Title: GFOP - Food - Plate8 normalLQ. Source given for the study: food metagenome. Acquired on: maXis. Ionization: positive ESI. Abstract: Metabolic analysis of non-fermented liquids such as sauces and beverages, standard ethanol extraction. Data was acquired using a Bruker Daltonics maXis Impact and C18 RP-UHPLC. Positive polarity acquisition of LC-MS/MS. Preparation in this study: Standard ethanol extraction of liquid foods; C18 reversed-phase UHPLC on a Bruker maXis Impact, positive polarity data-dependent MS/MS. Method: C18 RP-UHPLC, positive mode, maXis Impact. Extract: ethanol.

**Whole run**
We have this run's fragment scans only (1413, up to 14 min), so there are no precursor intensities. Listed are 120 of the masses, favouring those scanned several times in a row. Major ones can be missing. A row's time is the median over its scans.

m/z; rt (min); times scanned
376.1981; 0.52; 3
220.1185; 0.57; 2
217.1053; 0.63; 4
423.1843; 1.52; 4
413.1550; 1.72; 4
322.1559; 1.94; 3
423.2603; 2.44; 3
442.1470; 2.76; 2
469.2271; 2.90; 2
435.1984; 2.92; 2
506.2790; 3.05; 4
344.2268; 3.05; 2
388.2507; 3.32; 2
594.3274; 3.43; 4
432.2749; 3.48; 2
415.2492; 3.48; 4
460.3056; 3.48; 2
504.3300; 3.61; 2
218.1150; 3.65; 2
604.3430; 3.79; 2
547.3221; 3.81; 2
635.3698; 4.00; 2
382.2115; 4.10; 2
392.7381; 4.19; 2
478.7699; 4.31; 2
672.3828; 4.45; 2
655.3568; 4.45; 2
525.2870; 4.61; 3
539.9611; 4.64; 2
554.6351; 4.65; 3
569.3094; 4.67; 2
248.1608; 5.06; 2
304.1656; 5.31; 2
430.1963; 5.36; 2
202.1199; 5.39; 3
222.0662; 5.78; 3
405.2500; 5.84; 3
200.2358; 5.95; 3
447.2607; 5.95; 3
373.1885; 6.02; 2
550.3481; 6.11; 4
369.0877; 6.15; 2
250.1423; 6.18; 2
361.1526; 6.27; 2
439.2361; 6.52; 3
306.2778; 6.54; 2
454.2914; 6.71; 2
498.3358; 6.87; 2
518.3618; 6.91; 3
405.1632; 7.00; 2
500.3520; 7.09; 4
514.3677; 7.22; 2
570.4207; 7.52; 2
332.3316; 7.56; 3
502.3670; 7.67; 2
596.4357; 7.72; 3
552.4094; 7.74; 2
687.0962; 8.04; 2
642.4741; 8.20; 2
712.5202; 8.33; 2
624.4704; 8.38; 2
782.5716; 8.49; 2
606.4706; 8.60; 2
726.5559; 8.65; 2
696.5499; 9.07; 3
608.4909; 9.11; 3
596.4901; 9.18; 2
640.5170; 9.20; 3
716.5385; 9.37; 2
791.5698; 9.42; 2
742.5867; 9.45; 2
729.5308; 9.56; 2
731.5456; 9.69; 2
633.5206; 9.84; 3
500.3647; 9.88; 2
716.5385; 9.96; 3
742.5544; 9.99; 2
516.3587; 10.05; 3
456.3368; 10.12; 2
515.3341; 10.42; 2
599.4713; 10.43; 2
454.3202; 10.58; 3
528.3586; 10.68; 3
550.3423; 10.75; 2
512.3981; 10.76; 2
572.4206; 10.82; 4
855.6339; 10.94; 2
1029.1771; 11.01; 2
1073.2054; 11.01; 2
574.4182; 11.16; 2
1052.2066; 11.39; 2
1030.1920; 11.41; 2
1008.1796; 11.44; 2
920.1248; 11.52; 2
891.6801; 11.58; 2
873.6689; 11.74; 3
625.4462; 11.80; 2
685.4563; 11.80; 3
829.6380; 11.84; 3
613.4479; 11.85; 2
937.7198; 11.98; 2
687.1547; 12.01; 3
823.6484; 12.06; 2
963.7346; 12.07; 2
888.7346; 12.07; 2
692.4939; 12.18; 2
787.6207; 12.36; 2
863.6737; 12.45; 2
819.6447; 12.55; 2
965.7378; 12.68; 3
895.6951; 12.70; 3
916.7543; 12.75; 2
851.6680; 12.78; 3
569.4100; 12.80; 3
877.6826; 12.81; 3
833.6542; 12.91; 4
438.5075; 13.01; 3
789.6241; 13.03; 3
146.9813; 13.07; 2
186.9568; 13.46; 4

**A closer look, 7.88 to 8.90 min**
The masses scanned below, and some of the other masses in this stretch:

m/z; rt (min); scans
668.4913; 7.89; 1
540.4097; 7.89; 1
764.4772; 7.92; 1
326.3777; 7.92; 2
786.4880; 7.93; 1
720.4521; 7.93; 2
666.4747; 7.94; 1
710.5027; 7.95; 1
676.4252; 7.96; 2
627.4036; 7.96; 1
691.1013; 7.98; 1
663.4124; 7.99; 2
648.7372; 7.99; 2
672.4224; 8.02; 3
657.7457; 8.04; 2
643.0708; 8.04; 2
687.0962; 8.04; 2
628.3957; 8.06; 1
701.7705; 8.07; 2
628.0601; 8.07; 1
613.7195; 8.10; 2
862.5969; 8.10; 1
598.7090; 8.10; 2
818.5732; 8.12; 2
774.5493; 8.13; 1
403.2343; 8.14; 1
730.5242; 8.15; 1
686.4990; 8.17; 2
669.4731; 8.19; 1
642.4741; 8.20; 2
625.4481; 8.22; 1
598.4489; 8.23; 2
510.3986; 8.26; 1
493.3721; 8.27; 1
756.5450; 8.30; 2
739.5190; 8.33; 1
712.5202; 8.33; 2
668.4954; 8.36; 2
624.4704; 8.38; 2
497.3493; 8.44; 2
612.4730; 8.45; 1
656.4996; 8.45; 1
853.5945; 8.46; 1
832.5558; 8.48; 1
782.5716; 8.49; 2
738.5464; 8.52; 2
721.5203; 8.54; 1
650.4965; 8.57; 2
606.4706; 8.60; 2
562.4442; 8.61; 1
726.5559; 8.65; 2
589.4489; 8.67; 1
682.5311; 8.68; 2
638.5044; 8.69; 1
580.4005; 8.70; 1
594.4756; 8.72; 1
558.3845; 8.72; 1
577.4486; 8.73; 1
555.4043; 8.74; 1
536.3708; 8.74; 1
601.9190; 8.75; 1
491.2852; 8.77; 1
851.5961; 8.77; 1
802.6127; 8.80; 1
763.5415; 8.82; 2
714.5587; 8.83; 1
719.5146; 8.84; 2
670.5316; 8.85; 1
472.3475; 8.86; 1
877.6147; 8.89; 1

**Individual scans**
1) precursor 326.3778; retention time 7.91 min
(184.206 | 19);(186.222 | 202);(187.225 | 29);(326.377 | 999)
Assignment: [M]+ of C22H48N: Didecyl-dimethylammonium, CCCCCCCCCC[N+](C)(C)CCCCCCCCCC, or an isomer much like it. Class: Organonitrogen compounds.
Fragment ions:
- m/z 184.206 C12H26N+
- m/z 186.222 C12H28N+
- m/z 326.377 precursor

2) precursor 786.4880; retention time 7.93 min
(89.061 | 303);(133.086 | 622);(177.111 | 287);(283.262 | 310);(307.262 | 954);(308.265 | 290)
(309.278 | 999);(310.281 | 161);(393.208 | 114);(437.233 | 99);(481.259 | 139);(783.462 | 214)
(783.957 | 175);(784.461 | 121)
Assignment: Small ions: 89.061 C4H9O2+. Possible markers: 89.061 (polyethylene glycol unit).

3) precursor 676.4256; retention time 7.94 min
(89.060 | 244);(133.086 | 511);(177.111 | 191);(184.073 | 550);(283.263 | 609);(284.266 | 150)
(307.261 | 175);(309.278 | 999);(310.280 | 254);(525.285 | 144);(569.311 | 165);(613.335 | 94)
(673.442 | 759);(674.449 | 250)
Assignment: Small ions: 89.060 C4H9O2+. Possible markers: 89.060 (polyethylene glycol unit).

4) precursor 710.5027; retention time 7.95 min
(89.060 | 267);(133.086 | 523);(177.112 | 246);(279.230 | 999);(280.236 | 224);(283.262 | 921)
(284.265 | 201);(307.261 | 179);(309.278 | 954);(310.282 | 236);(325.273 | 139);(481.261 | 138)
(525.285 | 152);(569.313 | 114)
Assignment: Small ions: 89.060 C4H9O2+. Possible markers: 89.060 (polyethylene glycol unit).

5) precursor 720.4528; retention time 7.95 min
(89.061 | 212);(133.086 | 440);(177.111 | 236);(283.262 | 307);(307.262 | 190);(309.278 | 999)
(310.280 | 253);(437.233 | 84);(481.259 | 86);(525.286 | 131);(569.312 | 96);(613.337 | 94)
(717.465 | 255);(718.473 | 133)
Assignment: Small ions: 89.061 C4H9O2+. Possible markers: 89.061 (polyethylene glycol unit).

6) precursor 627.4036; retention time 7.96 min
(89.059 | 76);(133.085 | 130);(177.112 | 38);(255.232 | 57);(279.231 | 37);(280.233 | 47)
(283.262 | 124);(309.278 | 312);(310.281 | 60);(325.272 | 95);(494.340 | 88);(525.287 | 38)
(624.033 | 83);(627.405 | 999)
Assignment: Small ions: 89.059 C4H9O2+. Possible markers: 89.059 (polyethylene glycol unit).

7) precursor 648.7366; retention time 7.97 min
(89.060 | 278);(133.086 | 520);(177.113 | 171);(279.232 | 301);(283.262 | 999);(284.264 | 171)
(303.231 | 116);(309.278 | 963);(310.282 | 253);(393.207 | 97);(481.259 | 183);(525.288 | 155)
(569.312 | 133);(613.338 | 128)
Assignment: Small ions: 89.060 C4H9O2+. Possible markers: 89.060 (polyethylene glycol unit).

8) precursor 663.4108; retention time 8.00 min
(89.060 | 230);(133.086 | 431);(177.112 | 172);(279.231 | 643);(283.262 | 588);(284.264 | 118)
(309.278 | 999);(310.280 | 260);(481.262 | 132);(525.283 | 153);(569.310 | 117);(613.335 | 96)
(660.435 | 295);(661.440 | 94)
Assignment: Small ions: 89.060 C4H9O2+. Possible markers: 89.060 (polyethylene glycol unit).

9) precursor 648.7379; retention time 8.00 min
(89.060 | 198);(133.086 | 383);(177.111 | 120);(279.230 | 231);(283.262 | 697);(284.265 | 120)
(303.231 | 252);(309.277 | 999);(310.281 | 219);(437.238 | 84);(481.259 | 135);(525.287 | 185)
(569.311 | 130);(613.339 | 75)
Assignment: Small ions: 89.060 C4H9O2+. Possible markers: 89.060 (polyethylene glycol unit).

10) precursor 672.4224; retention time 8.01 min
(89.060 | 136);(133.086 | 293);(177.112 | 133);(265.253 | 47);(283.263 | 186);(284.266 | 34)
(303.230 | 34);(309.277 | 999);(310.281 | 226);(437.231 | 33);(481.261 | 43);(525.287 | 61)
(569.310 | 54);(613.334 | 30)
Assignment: Small ions: 89.060 C4H9O2+. Candidate ion formulas, none certain: C33H64NNaO9P+, score 0.33.

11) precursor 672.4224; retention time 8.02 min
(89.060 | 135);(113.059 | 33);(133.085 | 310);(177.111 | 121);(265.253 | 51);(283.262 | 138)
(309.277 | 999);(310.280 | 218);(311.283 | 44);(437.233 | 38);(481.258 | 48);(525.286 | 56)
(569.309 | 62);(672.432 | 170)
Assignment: Small ions: 89.060 C4H9O2+. Candidate ion formulas, none certain: C33H64NNaO9P+, score 0.29.

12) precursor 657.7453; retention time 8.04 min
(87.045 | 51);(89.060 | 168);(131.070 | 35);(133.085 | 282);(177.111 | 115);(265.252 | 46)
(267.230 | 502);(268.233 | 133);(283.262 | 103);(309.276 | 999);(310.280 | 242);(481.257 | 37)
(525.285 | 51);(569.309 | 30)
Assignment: Small ions: 89.060 C4H9O2+, 87.045 C4H7O2+. Possible markers: 89.060 (polyethylene glycol unit).

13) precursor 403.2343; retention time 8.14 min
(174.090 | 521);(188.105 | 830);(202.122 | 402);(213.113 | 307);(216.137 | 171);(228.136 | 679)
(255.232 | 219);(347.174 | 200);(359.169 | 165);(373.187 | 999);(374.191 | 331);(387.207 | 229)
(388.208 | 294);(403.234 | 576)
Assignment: Mass differences fit C4H8 to 347.174. Candidate ion formulas, none certain: C20H35O8+, score 0.49.

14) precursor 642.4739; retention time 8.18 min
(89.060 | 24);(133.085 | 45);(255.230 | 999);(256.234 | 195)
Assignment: Likely CCCCCCCCCCCCCC(=O)OCCOCCOCCOCCOCCOCCOCCOCCOCCO or a close isomer (C32H64O11, [M+NH4]+). Class: Fatty Acyls.
Fragment ions:
- m/z 133.085 C6H13O3+
- m/z 255.230 C16H31O2+

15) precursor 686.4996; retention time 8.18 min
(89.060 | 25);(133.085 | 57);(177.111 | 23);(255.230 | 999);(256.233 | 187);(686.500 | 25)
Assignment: Tentatively CCCCCCCCCCCCCC(=O)OCCOCCOCCOCCOCCOCCOCCOCCOCCOCCO or a related isomer (C34H68O12, [M+NH4]+). Class: Fatty Acyls.
Fragment ions:
- m/z 133.085 C6H13O3+
- m/z 255.230 C16H31O2+
- m/z 686.500 precursor

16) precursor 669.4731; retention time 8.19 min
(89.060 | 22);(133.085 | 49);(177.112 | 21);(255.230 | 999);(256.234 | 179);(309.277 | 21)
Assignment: Appears at about the same time as scan 15, and the two masses fit one molecule, C34H68O12, as [M+NH4]+ there and [M+H]+ here. The ion is then C34H69O12+.
Fragment ions:
- m/z 133.085 C6H13O3+
- m/z 255.230 C16H31O2+

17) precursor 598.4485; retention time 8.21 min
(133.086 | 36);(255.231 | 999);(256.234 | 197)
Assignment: Likely CCCCCCCCCCCCCC(=O)OCCOCCOCCOCCOCCOCCOCCOCCO or a close isomer (C30H60O10, [M+NH4]+). Class: Fatty Acyls.
Fragment ions:
- m/z 255.231 C16H31O2+

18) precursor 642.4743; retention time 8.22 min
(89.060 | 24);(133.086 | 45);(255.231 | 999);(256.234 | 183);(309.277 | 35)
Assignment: Likely CCCCCCCCCCCCCC(=O)OCCOCCOCCOCCOCCOCCOCCOCCOCCO or a close isomer (C32H64O11, [M+NH4]+). Class: Fatty Acyls.
Fragment ions:
- m/z 133.086 C6H13O3+
- m/z 255.231 C16H31O2+

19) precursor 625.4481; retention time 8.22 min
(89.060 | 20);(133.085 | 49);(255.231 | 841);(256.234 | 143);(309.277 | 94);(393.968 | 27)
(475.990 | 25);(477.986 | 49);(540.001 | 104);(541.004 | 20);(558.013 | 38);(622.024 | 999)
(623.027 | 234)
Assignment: Tentative composition C32H65O11+. Another ion of the same compound would help confirm this. Some main peaks are unassigned, so the spectrum may be mixed.

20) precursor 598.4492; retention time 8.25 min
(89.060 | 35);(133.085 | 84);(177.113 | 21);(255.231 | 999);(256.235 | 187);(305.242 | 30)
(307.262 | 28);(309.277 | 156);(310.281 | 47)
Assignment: Likely CCCCCCCCCCCCCC(=O)OCCOCCOCCOCCOCCOCCOCCOCCO or a close isomer (C30H60O10, [M+NH4]+). Class: Fatty Acyls.
Fragment ions:
- m/z 133.085 C6H13O3+
- m/z 255.231 C16H31O2+
- m/z 309.277 C20H37O2+

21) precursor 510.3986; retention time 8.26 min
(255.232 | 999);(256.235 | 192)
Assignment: Tentatively CCCCCCCCCCCCCC(=O)OCCOCCOCCOCCOCCOCCO or a related isomer (C26H52O8, [M+NH4]+). Class: Fatty Acyls.
Fragment ions:
- m/z 255.232 C16H31O2+

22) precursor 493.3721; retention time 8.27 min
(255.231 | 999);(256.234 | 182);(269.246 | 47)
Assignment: Comes out with scan 21, and the two masses fit one molecule, C26H52O8, as [M+NH4]+ there and [M+H]+ here. Tentatively CCCCCCCCCCCCCC(=O)OCCOCCOCCOCCOCCOCCO or a related isomer (C26H52O8, [M+H]+). Class: Fatty Acyls.
Fragment ions:
- m/z 255.231 C16H31O2+

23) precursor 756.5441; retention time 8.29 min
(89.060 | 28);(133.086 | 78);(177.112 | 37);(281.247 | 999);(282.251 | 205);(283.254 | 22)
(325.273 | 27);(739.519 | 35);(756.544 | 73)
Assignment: Ion C38H78NO13+, likely [M+NH4]+ of C38H74O13; structure open.
Structure candidates for C38H74O13 [M+NH4]+, most likely first:
- CCCCCCC=CCCCCCCCC(=O)OCCOCCOCCOCCOCCOCCOCCOCCOCCOCCOCCO (in silico): 0.10
- CCCCCCC(O)CC=CCCCCCCCC(=O)OCCOCCOCCOCCOCCOCCOCCOCCOCCOCCO (in silico): 0.03
- not listed: 0.87
Fragment ions:
- m/z 133.086 C6H13O3+
- m/z 281.247 C18H33O2+
- m/z 756.544 precursor

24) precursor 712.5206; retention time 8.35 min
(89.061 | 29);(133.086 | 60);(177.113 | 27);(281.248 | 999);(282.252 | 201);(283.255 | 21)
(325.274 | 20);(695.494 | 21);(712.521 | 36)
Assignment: Ion C36H74NO12+, likely [M+NH4]+ of C36H70O12; structure open. Class: Fatty Acyls.
Structure candidates for C36H70O12 [M+NH4]+, most likely first:
- CCCCCCC=CCCCCCCCC(=O)OCCOCCOCCOCCOCCOCCOCCOCCOCCOCCO (in silico): 0.19
- not listed: 0.81
Fragment ions:
- m/z 133.086 C6H13O3+
- m/z 281.248 C18H33O2+
- m/z 712.521 precursor

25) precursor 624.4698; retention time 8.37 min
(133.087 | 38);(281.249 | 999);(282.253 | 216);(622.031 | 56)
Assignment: Ion C32H66NO10+, likely [M+NH4]+ of C32H62O10; structure open. Class: Fatty Acyls.
Structure candidates for C32H62O10 [M+NH4]+, most likely first:
- CCCCCCC=CCCCCCCCC(=O)OCCOCCOCCOCCOCCOCCOCCOCCO (in silico): 0.18
- not listed: 0.82
Fragment ions:
- m/z 281.249 C18H33O2+

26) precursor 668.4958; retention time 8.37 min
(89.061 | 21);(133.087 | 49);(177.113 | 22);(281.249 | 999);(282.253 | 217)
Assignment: Candidate ion formulas, none certain: C40H66N3O5+, score 0.11.

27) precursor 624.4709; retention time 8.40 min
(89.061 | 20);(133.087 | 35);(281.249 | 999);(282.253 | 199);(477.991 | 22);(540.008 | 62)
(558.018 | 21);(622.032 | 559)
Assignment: Ion C32H66NO10+, likely [M+NH4]+ of C32H62O10; structure open. Class: Fatty Acyls. This scan alone may not settle the call.
Structure candidates for C32H62O10 [M+NH4]+, most likely first:
- CCCCCCC=CCCCCCCCC(=O)OCCOCCOCCOCCOCCOCCOCCOCCO (in silico): 0.17
- not listed: 0.83
Fragment ions:
- m/z 281.249 C18H33O2+

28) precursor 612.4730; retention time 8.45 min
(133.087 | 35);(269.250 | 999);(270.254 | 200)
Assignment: Ion C31H66NO10+, likely [M+NH4]+ of C31H62O10; structure open. Class: Fatty Acyls.
Structure candidates for C31H62O10 [M+NH4]+, most likely first:
- CCCCCCCCCCCCCCC(=O)OCCOCCOCCOCCOCCOCCOCCOCCO (in silico): 0.17
- CC(C)CCCCCCCCCCCC(=O)OCCOCCOCCOCCOCCOCCOCCOCCO (in silico): 0.03
- not listed: 0.80
Fragment ions:
- m/z 269.250 C17H33O2+

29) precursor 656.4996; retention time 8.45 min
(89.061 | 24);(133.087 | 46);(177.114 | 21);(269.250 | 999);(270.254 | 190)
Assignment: Candidate ion formulas, none certain: C39H66N3O5+, score 0.26.

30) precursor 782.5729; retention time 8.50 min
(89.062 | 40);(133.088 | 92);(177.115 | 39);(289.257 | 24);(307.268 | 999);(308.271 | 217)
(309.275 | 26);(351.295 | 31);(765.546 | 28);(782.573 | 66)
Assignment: Tentative composition C44H81NO8P+. Another ion of the same compound would help confirm this. Some main peaks are unassigned, so the spectrum may be mixed.

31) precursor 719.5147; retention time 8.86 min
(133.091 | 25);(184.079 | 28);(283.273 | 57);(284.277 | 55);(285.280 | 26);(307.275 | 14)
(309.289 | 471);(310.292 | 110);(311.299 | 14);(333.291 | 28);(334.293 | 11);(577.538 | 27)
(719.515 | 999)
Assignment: A weak lead: SM 36:7;O2, C41H71N2O6P, [M+H]+.
Fragment ions:
- m/z 283.273 C17H35N2O+
- m/z 309.289 C19H37N2O+
- m/z 719.515 precursor

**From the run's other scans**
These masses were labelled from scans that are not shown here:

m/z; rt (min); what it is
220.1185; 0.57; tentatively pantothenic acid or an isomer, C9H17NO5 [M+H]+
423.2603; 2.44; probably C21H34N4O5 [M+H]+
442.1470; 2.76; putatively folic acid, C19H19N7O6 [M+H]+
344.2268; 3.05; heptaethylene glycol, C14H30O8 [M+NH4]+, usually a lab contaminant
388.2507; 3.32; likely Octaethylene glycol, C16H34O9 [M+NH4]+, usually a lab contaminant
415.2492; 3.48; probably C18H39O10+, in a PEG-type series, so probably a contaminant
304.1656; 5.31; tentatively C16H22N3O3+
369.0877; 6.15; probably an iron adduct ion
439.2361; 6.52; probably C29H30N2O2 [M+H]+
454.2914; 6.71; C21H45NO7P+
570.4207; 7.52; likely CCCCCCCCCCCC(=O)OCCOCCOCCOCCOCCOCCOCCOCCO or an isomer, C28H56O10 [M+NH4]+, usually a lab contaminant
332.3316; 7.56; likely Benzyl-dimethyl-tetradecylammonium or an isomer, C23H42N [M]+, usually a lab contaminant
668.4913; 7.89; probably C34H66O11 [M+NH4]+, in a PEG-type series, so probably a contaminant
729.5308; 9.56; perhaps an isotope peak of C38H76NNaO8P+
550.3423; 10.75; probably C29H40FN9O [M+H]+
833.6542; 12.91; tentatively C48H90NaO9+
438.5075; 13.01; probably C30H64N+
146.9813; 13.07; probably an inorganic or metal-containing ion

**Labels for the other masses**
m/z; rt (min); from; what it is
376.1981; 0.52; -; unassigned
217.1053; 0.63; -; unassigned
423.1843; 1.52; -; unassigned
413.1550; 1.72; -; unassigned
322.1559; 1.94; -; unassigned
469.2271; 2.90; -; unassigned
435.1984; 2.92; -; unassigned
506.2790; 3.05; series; probably an ethoxylated polymer, in a series 44.026 Da apart in neutral mass
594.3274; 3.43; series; probably an ethoxylated polymer, in a series 44.026 Da apart in neutral mass
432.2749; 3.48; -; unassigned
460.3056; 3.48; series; probably an ethoxylated polymer, in a series 44.026 Da apart in neutral mass
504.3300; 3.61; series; probably an ethoxylated polymer, in a series 44.026 Da apart in neutral mass
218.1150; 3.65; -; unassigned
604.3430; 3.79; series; probably an ethoxylated polymer, in a series 44.026 Da apart in neutral mass
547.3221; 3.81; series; probably an ethoxylated polymer, in a series 44.026 Da apart in neutral mass
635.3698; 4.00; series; probably an ethoxylated polymer, in a series 44.026 Da apart in neutral mass
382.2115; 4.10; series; probably an ethoxylated polymer, in a series 44.026 Da apart in neutral mass
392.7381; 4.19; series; probably an ethoxylated polymer, in a series 44.026 Da apart in neutral mass
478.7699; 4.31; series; probably an ethoxylated polymer, in a series 44.026 Da apart in neutral mass
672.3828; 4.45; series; probably an ethoxylated polymer, in a series 44.026 Da apart in neutral mass
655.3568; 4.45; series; probably an ethoxylated polymer, in a series 44.026 Da apart in neutral mass
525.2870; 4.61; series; probably an ethoxylated polymer, in a series 44.026 Da apart in neutral mass
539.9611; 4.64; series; probably an ethoxylated polymer, in a series 44.026 Da apart in neutral mass
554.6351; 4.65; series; probably an ethoxylated polymer, in a series 44.026 Da apart in neutral mass
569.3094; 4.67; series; probably an ethoxylated polymer, in a series 44.026 Da apart in neutral mass
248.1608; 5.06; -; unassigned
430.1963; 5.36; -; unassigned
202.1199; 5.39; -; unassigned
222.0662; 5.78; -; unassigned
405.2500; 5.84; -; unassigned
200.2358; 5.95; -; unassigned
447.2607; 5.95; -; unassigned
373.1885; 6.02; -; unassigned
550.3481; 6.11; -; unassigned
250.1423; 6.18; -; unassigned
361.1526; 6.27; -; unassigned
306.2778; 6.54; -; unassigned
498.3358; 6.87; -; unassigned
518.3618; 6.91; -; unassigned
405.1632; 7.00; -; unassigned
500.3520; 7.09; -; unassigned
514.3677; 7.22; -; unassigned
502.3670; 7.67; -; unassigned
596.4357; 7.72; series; probably an ethoxylated polymer, in a series 44.026 Da apart in neutral mass
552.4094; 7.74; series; probably an ethoxylated polymer, in a series 44.026 Da apart in neutral mass
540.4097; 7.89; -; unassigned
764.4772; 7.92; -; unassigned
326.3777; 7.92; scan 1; Didecyl-dimethylammonium or an isomer, C22H48N [M]+, usually a lab contaminant
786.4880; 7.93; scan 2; unassigned
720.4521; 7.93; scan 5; unassigned
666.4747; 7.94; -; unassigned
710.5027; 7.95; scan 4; unassigned
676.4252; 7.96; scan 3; unassigned
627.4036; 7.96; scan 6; unassigned
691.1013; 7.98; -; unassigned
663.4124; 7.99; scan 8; unassigned
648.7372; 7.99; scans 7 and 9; unassigned
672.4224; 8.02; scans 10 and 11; unassigned
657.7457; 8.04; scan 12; unassigned
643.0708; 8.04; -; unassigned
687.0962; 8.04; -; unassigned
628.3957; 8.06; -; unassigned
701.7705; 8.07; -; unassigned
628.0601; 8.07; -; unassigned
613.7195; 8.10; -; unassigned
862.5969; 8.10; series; probably an ethoxylated polymer, in a series 44.026 Da apart in neutral mass
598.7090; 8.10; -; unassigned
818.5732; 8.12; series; probably an ethoxylated polymer, in a series 44.026 Da apart in neutral mass
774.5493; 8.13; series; probably an ethoxylated polymer, in a series 44.026 Da apart in neutral mass
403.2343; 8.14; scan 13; unassigned
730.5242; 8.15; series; probably an ethoxylated polymer, in a series 44.026 Da apart in neutral mass
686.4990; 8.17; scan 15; tentatively CCCCCCCCCCCCCC(=O)OCCOCCOCCOCCOCCOCCOCCOCCOCCOCCO or an isomer, C34H68O12 [M+NH4]+, usually a lab contaminant
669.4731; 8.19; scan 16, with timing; probably [M+H]+ of the molecule that gives 686.4990 (C34H68O12), usually a lab contaminant
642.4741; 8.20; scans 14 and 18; likely CCCCCCCCCCCCCC(=O)OCCOCCOCCOCCOCCOCCOCCOCCOCCO or an isomer, C32H64O11 [M+NH4]+, usually a lab contaminant
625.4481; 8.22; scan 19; tentatively C32H65O11+ (the spectrum may be mixed)
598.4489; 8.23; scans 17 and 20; likely CCCCCCCCCCCCCC(=O)OCCOCCOCCOCCOCCOCCOCCOCCO or an isomer, C30H60O10 [M+NH4]+, usually a lab contaminant
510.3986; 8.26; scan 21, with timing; probably [M+NH4]+ of the molecule that gives 493.3721 (tentatively CCCCCCCCCCCCCC(=O)OCCOCCOCCOCCOCCOCCO or an isomer), usually a lab contaminant
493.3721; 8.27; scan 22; tentatively CCCCCCCCCCCCCC(=O)OCCOCCOCCOCCOCCOCCO or an isomer, C26H52O8 [M+H]+, usually a lab contaminant
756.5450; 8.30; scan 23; probably C38H74O13 [M+NH4]+, in a PEG-type series, so probably a contaminant
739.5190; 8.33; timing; probably [M+H]+ of the molecule that gives 756.5450 (C38H74O13), in a PEG-type series, so probably a contaminant
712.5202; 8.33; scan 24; probably C36H70O12 [M+NH4]+, in a PEG-type series, so probably a contaminant
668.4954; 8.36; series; probably an ethoxylated polymer, in a series 44.026 Da apart in neutral mass
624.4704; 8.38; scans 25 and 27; probably C32H62O10 [M+NH4]+, in a PEG-type series, so probably a contaminant
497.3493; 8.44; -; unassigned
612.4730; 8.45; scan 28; probably C31H62O10 [M+NH4]+
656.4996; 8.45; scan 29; unassigned
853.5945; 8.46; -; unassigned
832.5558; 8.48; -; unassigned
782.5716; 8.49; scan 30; tentatively C44H81NO8P+ (the spectrum may be mixed)
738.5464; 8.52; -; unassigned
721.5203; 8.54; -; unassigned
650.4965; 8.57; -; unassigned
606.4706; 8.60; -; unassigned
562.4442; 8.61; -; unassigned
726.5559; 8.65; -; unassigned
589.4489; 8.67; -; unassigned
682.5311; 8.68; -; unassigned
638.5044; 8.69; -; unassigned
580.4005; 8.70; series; probably an ethoxylated polymer, in a series 44.026 Da apart in neutral mass
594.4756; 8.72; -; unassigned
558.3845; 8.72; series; probably an ethoxylated polymer, in a series 44.026 Da apart in neutral mass
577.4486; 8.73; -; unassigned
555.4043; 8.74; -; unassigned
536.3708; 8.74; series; probably an ethoxylated polymer, in a series 44.026 Da apart in neutral mass
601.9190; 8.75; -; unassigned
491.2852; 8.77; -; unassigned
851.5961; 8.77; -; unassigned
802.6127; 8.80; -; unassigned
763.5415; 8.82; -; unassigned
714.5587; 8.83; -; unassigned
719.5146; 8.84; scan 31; tentatively SM 36:7;O2, C41H71N2O6P [M+H]+
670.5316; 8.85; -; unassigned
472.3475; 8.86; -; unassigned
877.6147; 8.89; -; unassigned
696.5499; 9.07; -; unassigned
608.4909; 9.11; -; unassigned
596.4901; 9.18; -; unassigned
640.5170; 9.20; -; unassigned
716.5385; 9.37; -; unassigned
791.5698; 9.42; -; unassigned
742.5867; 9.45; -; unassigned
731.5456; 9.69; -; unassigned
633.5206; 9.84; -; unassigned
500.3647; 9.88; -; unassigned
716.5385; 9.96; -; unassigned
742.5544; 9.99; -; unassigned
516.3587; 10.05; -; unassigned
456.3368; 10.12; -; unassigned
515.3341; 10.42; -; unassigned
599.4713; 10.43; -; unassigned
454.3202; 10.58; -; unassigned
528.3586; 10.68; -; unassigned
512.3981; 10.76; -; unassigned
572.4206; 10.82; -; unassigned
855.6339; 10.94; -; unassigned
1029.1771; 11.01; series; probably an ethoxylated polymer, in a series 44.026 Da apart in neutral mass
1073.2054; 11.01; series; probably an ethoxylated polymer, in a series 44.026 Da apart in neutral mass
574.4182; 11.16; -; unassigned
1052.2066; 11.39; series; probably an ethoxylated polymer, in a series 44.026 Da apart in neutral mass
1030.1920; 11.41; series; probably an ethoxylated polymer, in a series 44.026 Da apart in neutral mass
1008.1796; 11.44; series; probably an ethoxylated polymer, in a series 44.026 Da apart in neutral mass
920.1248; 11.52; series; probably an ethoxylated polymer, in a series 44.026 Da apart in neutral mass
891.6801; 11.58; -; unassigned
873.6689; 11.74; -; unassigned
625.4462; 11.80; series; probably an ethoxylated polymer, in a series 44.026 Da apart in neutral mass
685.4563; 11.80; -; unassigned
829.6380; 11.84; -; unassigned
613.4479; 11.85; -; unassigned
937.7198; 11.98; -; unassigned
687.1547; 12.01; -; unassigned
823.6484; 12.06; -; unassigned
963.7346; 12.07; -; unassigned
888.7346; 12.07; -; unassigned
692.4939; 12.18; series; probably an ethoxylated polymer, in a series 44.026 Da apart in neutral mass
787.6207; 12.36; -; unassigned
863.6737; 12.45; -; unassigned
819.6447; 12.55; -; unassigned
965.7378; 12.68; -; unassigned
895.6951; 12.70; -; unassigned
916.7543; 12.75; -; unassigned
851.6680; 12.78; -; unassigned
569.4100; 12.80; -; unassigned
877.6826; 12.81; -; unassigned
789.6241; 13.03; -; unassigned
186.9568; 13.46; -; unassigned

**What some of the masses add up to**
- At 8.17 min, 2 masses probably come from one molecule, tentatively CCCCCCCCCCCCCC(=O)OCCOCCOCCOCCOCCOCCOCCOCCOCCOCCO or an isomer (C34H68O12), usually a lab contaminant: 686.4990 [M+NH4]+ and 669.4731 [M+H]+.
- At 8.27 min, 2 masses probably come from one molecule, tentatively CCCCCCCCCCCCCC(=O)OCCOCCOCCOCCOCCOCCO or an isomer (C26H52O8), usually a lab contaminant: 493.3721 [M+H]+ and 510.3986 [M+NH4]+.
- At 8.30 min, 2 masses probably come from one molecule, C38H74O13, in a PEG-type series, so probably a contaminant: 756.5450 [M+NH4]+ and 739.5190 [M+H]+.